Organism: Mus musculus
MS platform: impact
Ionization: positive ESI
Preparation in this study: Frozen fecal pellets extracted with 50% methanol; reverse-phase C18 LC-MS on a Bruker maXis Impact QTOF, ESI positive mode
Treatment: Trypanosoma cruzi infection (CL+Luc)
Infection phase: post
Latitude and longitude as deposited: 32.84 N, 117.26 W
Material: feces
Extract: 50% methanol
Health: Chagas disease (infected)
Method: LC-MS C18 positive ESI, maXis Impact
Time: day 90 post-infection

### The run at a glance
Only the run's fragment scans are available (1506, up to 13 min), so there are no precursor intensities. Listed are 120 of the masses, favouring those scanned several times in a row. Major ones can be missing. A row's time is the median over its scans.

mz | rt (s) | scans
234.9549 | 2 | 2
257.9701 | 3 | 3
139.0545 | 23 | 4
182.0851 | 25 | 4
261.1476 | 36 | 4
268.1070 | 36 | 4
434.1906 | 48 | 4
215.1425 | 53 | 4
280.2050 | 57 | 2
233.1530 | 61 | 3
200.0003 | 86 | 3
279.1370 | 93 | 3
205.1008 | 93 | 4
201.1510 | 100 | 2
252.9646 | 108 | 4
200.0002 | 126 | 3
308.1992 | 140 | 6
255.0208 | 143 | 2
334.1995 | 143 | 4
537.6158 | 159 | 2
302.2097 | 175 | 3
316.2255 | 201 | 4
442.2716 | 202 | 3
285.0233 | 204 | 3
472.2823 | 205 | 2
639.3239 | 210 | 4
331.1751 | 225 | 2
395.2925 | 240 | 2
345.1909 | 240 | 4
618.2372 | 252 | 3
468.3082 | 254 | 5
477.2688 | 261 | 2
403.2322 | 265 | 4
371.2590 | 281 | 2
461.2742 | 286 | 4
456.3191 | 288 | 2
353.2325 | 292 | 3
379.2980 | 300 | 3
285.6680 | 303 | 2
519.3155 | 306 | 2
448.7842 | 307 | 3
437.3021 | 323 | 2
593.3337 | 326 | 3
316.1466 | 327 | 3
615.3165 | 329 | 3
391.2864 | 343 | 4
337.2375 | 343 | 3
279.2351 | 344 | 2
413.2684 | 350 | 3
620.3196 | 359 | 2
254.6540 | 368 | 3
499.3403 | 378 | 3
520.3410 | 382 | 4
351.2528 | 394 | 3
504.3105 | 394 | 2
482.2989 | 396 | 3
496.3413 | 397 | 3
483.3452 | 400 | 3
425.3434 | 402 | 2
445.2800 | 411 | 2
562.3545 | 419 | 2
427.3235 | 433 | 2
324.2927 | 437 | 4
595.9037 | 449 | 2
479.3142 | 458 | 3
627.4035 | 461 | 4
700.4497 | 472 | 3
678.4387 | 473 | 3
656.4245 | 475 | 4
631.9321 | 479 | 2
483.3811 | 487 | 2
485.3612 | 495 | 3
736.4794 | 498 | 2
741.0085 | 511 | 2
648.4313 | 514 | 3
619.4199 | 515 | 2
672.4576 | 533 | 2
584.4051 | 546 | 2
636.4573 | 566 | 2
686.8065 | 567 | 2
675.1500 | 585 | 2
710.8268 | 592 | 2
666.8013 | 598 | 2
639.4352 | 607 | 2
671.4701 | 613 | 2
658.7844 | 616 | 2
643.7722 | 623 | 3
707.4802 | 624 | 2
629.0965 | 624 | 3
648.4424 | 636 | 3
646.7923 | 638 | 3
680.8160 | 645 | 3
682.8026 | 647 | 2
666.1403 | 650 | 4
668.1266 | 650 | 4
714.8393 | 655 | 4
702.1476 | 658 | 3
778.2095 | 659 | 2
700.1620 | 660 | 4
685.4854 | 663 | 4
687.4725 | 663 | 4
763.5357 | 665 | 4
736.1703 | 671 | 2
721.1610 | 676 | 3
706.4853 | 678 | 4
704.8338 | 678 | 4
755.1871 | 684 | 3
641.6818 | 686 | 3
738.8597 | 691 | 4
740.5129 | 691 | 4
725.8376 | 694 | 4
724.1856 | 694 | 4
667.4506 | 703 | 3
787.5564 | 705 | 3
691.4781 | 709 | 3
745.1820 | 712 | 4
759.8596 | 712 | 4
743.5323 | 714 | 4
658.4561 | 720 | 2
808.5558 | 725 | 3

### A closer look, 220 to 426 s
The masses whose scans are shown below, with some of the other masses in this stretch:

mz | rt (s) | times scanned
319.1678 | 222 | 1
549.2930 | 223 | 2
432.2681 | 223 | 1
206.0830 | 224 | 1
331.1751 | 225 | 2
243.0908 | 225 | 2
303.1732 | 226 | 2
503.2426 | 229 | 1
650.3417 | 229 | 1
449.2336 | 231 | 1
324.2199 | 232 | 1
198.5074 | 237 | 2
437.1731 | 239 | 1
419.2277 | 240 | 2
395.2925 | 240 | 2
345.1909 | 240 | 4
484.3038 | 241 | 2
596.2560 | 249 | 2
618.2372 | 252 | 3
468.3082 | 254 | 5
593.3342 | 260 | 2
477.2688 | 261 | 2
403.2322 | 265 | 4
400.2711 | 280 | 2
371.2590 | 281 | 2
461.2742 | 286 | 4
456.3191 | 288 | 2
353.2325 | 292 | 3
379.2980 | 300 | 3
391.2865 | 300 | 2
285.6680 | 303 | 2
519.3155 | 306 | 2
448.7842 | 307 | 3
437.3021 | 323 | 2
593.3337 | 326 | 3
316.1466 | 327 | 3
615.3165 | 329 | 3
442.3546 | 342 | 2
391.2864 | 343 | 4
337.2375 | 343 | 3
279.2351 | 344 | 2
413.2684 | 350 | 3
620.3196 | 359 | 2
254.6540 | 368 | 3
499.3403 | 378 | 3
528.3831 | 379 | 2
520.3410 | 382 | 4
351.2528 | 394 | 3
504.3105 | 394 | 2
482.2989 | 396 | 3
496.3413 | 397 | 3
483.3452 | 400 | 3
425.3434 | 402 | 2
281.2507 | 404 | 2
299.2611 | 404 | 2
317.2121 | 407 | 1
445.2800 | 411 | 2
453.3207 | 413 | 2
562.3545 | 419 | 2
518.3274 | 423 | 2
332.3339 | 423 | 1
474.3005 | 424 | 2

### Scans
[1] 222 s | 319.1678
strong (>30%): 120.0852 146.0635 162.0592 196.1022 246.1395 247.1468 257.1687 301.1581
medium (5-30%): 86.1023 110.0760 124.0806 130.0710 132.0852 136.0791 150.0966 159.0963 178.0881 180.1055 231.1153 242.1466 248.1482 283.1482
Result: Best ion formula, uncertain: C17H23N2O4+. A better scan would help confirm this. Some main peaks are unassigned, so the spectrum may be mixed.

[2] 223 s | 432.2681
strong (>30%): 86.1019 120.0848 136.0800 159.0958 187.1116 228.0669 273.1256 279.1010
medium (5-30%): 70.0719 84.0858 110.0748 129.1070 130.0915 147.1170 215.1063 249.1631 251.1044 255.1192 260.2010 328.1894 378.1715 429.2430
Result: No confident match or formula.

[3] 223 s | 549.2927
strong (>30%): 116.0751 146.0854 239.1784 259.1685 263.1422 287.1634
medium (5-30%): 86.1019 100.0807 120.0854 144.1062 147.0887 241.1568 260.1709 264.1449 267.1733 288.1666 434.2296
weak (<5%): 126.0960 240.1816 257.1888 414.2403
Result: Best ion formula, uncertain: C27H41N4O8+.
Peak assignments:
  239.1784 C13H23N2O2+
  241.1568 C12H21N2O3+
  257.1888 C13H25N2O3+
  267.1733 C14H23N2O3+
  434.2296 C22H32N3O6+

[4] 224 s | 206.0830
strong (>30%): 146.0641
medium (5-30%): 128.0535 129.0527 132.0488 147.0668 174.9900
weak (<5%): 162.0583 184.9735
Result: Best ion formula, uncertain: C11H12NO3+. Some main peaks are unassigned, so the spectrum may be mixed.

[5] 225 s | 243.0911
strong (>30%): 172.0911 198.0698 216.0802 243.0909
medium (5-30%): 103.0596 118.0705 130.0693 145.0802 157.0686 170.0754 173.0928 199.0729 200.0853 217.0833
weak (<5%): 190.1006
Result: Best ion formula, uncertain: C12H11N4O2+. A better scan would help confirm this. Some main peaks are unassigned, so the spectrum may be mixed.

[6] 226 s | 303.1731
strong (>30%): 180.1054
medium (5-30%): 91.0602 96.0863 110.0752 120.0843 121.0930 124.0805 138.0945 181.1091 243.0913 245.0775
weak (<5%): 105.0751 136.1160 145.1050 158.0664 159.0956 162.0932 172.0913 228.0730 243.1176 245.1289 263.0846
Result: Best ion formula, uncertain: C17H23N2O3+. A better scan would help confirm this. Some main peaks are unassigned, so the spectrum may be mixed.

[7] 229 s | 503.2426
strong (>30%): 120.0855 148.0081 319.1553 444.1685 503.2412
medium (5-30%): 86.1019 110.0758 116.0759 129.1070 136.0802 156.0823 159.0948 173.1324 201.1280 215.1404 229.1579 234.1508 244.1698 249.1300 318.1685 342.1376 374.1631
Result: Likely formula C21H40N2O8S ([M+Na]+, ion C21H40N2NaO8S+). A better scan would help confirm this.
Candidates for C21H40N2O8S [M+Na]+, with the chance of each:
  0.18 C[N+](C)(C)CC(CC(=O)[O-])OC(=O)CCCCCCCCCCC(=O)NCCS(=O)(=O)O (in silico)
  0.82 other
Peak assignments:
  120.0855 C5H14NS+
  136.0802 C5H14NOS+
  148.0081 C4H6NO3S+
  159.0948 C7H15N2S+
  234.1508 C14H20NO2+
  342.1376 C14H25NNaO5S+
  444.1685 C18H31NNaO8S+ (C3H9N lost)
  503.2412 precursor

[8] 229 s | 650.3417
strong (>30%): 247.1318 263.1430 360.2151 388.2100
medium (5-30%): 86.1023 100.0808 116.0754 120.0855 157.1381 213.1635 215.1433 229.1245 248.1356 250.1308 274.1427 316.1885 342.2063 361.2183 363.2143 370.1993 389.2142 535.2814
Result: Likely formula C31H47N5O10 ([M+H]+, ion C31H48N5O10+).
Peak assignments:
  213.1635 C16H21+
  215.1433 C15H19O+
  229.1245 C15H17O2+
  247.1318 C10H19N2O5+
  274.1427 C11H20N3O5+
  316.1885 C14H26N3O5+
  360.2151 C16H30N3O6+
  370.1993 C17H28N3O6+
  388.2100 C17H30N3O7+
  535.2814 C26H39N4O8+

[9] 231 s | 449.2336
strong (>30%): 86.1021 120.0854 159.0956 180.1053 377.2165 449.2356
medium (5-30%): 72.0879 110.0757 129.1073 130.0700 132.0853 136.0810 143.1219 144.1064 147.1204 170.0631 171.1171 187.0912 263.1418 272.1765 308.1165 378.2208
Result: Unknown.

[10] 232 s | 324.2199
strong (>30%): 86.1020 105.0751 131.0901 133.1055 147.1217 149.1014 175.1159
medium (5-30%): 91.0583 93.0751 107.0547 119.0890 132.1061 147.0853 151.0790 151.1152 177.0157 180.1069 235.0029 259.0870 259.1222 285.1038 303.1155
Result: Best ion formula, uncertain: C18H30NO4+. Some main peaks are unassigned, so the spectrum may be mixed.

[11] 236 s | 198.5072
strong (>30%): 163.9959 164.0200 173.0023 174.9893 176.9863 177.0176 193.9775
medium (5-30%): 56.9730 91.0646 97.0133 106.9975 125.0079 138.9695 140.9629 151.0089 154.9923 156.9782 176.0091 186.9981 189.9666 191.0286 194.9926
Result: Likely inorganic or metal-containing ion. A better scan would help confirm this.

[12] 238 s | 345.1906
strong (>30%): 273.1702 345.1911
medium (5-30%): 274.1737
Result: Best ion formula, uncertain: C21H29O2S+. A better scan would help confirm this.
Candidates for C21H28O2S [M+H]+, with the chance of each:
  0.25 CC(=O)C1CCC2C3CC4SCC5(CCC(=O)C=C45)C3CCC12C
  0.05 CC(=O)C1CCC2C3CC4=C5CC(=O)CCC5(CS4)C3CCC12C
  0.70 other
Peak assignments:
  273.1702 C18H25S+ (C3H4O2 lost)
  345.1911 precursor

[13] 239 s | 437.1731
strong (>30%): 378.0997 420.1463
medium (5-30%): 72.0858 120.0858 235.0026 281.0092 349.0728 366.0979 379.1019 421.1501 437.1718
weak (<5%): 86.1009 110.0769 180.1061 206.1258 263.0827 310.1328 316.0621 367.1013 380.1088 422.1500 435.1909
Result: Precursor loses NH3 to 420.1463, C3H9N to 378.0997. Formula candidates: C16H29N4O8S+ 0.21.

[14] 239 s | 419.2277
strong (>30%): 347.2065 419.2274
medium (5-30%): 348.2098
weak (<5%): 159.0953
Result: Likely formula C18H36O9 ([M+Na]+, ion C18H36NaO9+).
Candidates for C18H36O9 [M+Na]+, with the chance of each:
  0.06 CCCOCCOCCOCCOCCOCCOCCOCCC(=O)O
  0.04 O=C(O)CCOCCCOCCCOCCCOCCCOCC(O)CO (in silico)
  0.04 CC(C)OCCOCCOCCOCCOCCOCCOCCC(=O)O
  0.03 COCCOCCOCCOCCOCCCOCCCOCCC(=O)O (in silico)
  0.83 other

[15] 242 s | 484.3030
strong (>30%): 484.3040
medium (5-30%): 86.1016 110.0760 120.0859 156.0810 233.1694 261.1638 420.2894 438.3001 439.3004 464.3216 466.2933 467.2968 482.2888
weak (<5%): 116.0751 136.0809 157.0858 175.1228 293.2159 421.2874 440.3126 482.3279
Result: Precursor loses H2O to 466.2933, CO2 to 440.3126, CH2O2 to 438.3001, CH2O2 + H2O to 420.2894.

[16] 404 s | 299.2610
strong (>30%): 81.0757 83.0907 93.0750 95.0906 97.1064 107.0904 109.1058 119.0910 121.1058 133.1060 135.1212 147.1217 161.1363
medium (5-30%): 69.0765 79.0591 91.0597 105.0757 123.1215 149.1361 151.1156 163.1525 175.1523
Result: Composition C18H35O3+; not identified further. A better scan would help confirm this. Some main peaks are unassigned, so the spectrum may be mixed.

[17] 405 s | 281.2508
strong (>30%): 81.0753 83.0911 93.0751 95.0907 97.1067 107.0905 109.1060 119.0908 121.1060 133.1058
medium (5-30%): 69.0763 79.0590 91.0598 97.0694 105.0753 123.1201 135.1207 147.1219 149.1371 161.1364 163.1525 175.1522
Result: Best ion formula, uncertain: C18H33O2+. A better scan would help confirm this. Some main peaks are unassigned, so the spectrum may be mixed.

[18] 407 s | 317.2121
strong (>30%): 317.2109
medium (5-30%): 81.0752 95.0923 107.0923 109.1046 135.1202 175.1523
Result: Best ion formula, uncertain: C20H29O3+. A better scan would help confirm this.

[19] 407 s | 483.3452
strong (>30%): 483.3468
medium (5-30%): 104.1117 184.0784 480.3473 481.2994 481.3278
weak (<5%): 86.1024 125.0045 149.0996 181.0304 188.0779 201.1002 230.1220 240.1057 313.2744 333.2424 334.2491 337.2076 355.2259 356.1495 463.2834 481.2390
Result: Best ion formula, uncertain: C31H47O4+. This spectrum alone may not be enough to confirm it.

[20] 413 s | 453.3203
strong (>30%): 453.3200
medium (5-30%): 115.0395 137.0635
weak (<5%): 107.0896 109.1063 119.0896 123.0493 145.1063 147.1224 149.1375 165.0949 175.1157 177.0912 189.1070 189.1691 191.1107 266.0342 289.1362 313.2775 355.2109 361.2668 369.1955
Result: Composition C24H46NaO6+; not identified further. A better scan would help confirm this.

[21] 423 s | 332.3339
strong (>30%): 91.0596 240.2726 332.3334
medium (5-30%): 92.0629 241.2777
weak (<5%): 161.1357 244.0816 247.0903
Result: Composition C23H42N+; not identified further. A better scan would help confirm this. Some main peaks are unassigned, so the spectrum may be mixed.

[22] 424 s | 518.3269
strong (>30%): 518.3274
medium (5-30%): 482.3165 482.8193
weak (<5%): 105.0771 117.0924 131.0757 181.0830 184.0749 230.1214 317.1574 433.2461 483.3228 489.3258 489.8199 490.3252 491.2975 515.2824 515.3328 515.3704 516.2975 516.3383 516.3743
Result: Best ion formula, uncertain: C26H49NO7P+. A better scan would help confirm this.

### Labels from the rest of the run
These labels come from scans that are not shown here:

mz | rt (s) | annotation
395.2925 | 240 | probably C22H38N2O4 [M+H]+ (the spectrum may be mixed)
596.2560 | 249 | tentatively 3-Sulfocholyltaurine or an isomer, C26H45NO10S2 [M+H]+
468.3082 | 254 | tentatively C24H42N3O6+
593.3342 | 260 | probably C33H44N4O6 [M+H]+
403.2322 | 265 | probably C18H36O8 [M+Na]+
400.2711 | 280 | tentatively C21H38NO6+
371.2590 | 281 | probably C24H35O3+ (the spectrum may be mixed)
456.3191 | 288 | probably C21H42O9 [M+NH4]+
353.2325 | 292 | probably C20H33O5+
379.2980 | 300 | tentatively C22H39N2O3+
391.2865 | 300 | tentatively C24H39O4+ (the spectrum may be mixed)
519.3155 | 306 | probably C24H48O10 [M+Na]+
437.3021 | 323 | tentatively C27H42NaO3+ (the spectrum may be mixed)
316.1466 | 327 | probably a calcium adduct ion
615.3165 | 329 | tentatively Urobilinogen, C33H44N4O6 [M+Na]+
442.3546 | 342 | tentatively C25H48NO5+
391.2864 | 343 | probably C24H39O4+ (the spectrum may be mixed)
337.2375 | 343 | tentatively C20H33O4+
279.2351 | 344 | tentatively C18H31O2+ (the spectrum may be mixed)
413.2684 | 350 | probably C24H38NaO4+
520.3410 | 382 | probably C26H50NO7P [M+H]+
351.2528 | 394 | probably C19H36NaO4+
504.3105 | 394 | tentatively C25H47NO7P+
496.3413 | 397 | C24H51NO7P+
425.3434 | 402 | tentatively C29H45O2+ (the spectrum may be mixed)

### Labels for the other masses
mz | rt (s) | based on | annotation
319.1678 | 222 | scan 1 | tentatively C17H23N2O4+ (the spectrum may be mixed)
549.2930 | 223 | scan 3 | tentatively C27H41N4O8+
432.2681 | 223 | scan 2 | unassigned
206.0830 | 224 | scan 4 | tentatively C11H12NO3+ (the spectrum may be mixed)
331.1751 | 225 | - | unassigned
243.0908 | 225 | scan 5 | tentatively C12H11N4O2+ (the spectrum may be mixed)
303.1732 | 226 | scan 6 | tentatively C17H23N2O3+ (the spectrum may be mixed)
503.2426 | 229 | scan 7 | probably C21H40N2O8S [M+Na]+
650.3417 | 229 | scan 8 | probably C31H47N5O10 [M+H]+
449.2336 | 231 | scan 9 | unassigned
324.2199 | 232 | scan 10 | tentatively C18H30NO4+ (the spectrum may be mixed)
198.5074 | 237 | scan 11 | probably an inorganic or metal-containing ion
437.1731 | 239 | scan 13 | unassigned
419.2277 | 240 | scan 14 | probably C18H36O9 [M+Na]+
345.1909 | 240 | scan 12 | tentatively C21H29O2S+
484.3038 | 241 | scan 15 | unassigned
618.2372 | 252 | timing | probably [M+Na]+ of the molecule that gives 596.2560 (tentatively 3-Sulfocholyltaurine or an isomer)
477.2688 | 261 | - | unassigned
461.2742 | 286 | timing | probably [M+Na]+ of the molecule that gives 456.3191 (C21H42O9)
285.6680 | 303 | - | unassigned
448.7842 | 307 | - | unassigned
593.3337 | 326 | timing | probably [M+H]+ of the molecule that gives 615.3165 (tentatively Urobilinogen)
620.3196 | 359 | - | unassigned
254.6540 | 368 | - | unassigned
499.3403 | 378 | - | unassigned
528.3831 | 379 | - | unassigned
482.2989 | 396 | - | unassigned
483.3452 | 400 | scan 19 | tentatively C31H47O4+
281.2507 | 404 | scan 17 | tentatively C18H33O2+ (the spectrum may be mixed)
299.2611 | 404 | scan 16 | probably C18H35O3+ (the spectrum may be mixed)
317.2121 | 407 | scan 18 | tentatively C20H29O3+
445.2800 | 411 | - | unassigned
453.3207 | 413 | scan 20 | probably C24H46NaO6+
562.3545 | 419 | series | probably an ethoxylated polymer, one of a series 44.026 Da apart in neutral mass
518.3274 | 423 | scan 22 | tentatively C26H49NO7P+, in a PEG-type series, so probably a contaminant
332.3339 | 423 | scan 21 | probably C23H42N+ (the spectrum may be mixed)
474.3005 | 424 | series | probably an ethoxylated polymer, one of a series 44.026 Da apart in neutral mass

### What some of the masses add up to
- At 249 s, 2 masses probably come from one molecule, tentatively 3-Sulfocholyltaurine or an isomer (C26H45NO10S2): 596.2560 [M+H]+ and 618.2372 [M+Na]+.
- At 288 s, 2 masses probably come from one molecule, C21H42O9: 456.3191 [M+NH4]+ and 461.2742 [M+Na]+.
- At 329 s, 2 masses probably come from one molecule, tentatively Urobilinogen (C33H44N4O6): 615.3165 [M+Na]+ and 593.3337 [M+H]+.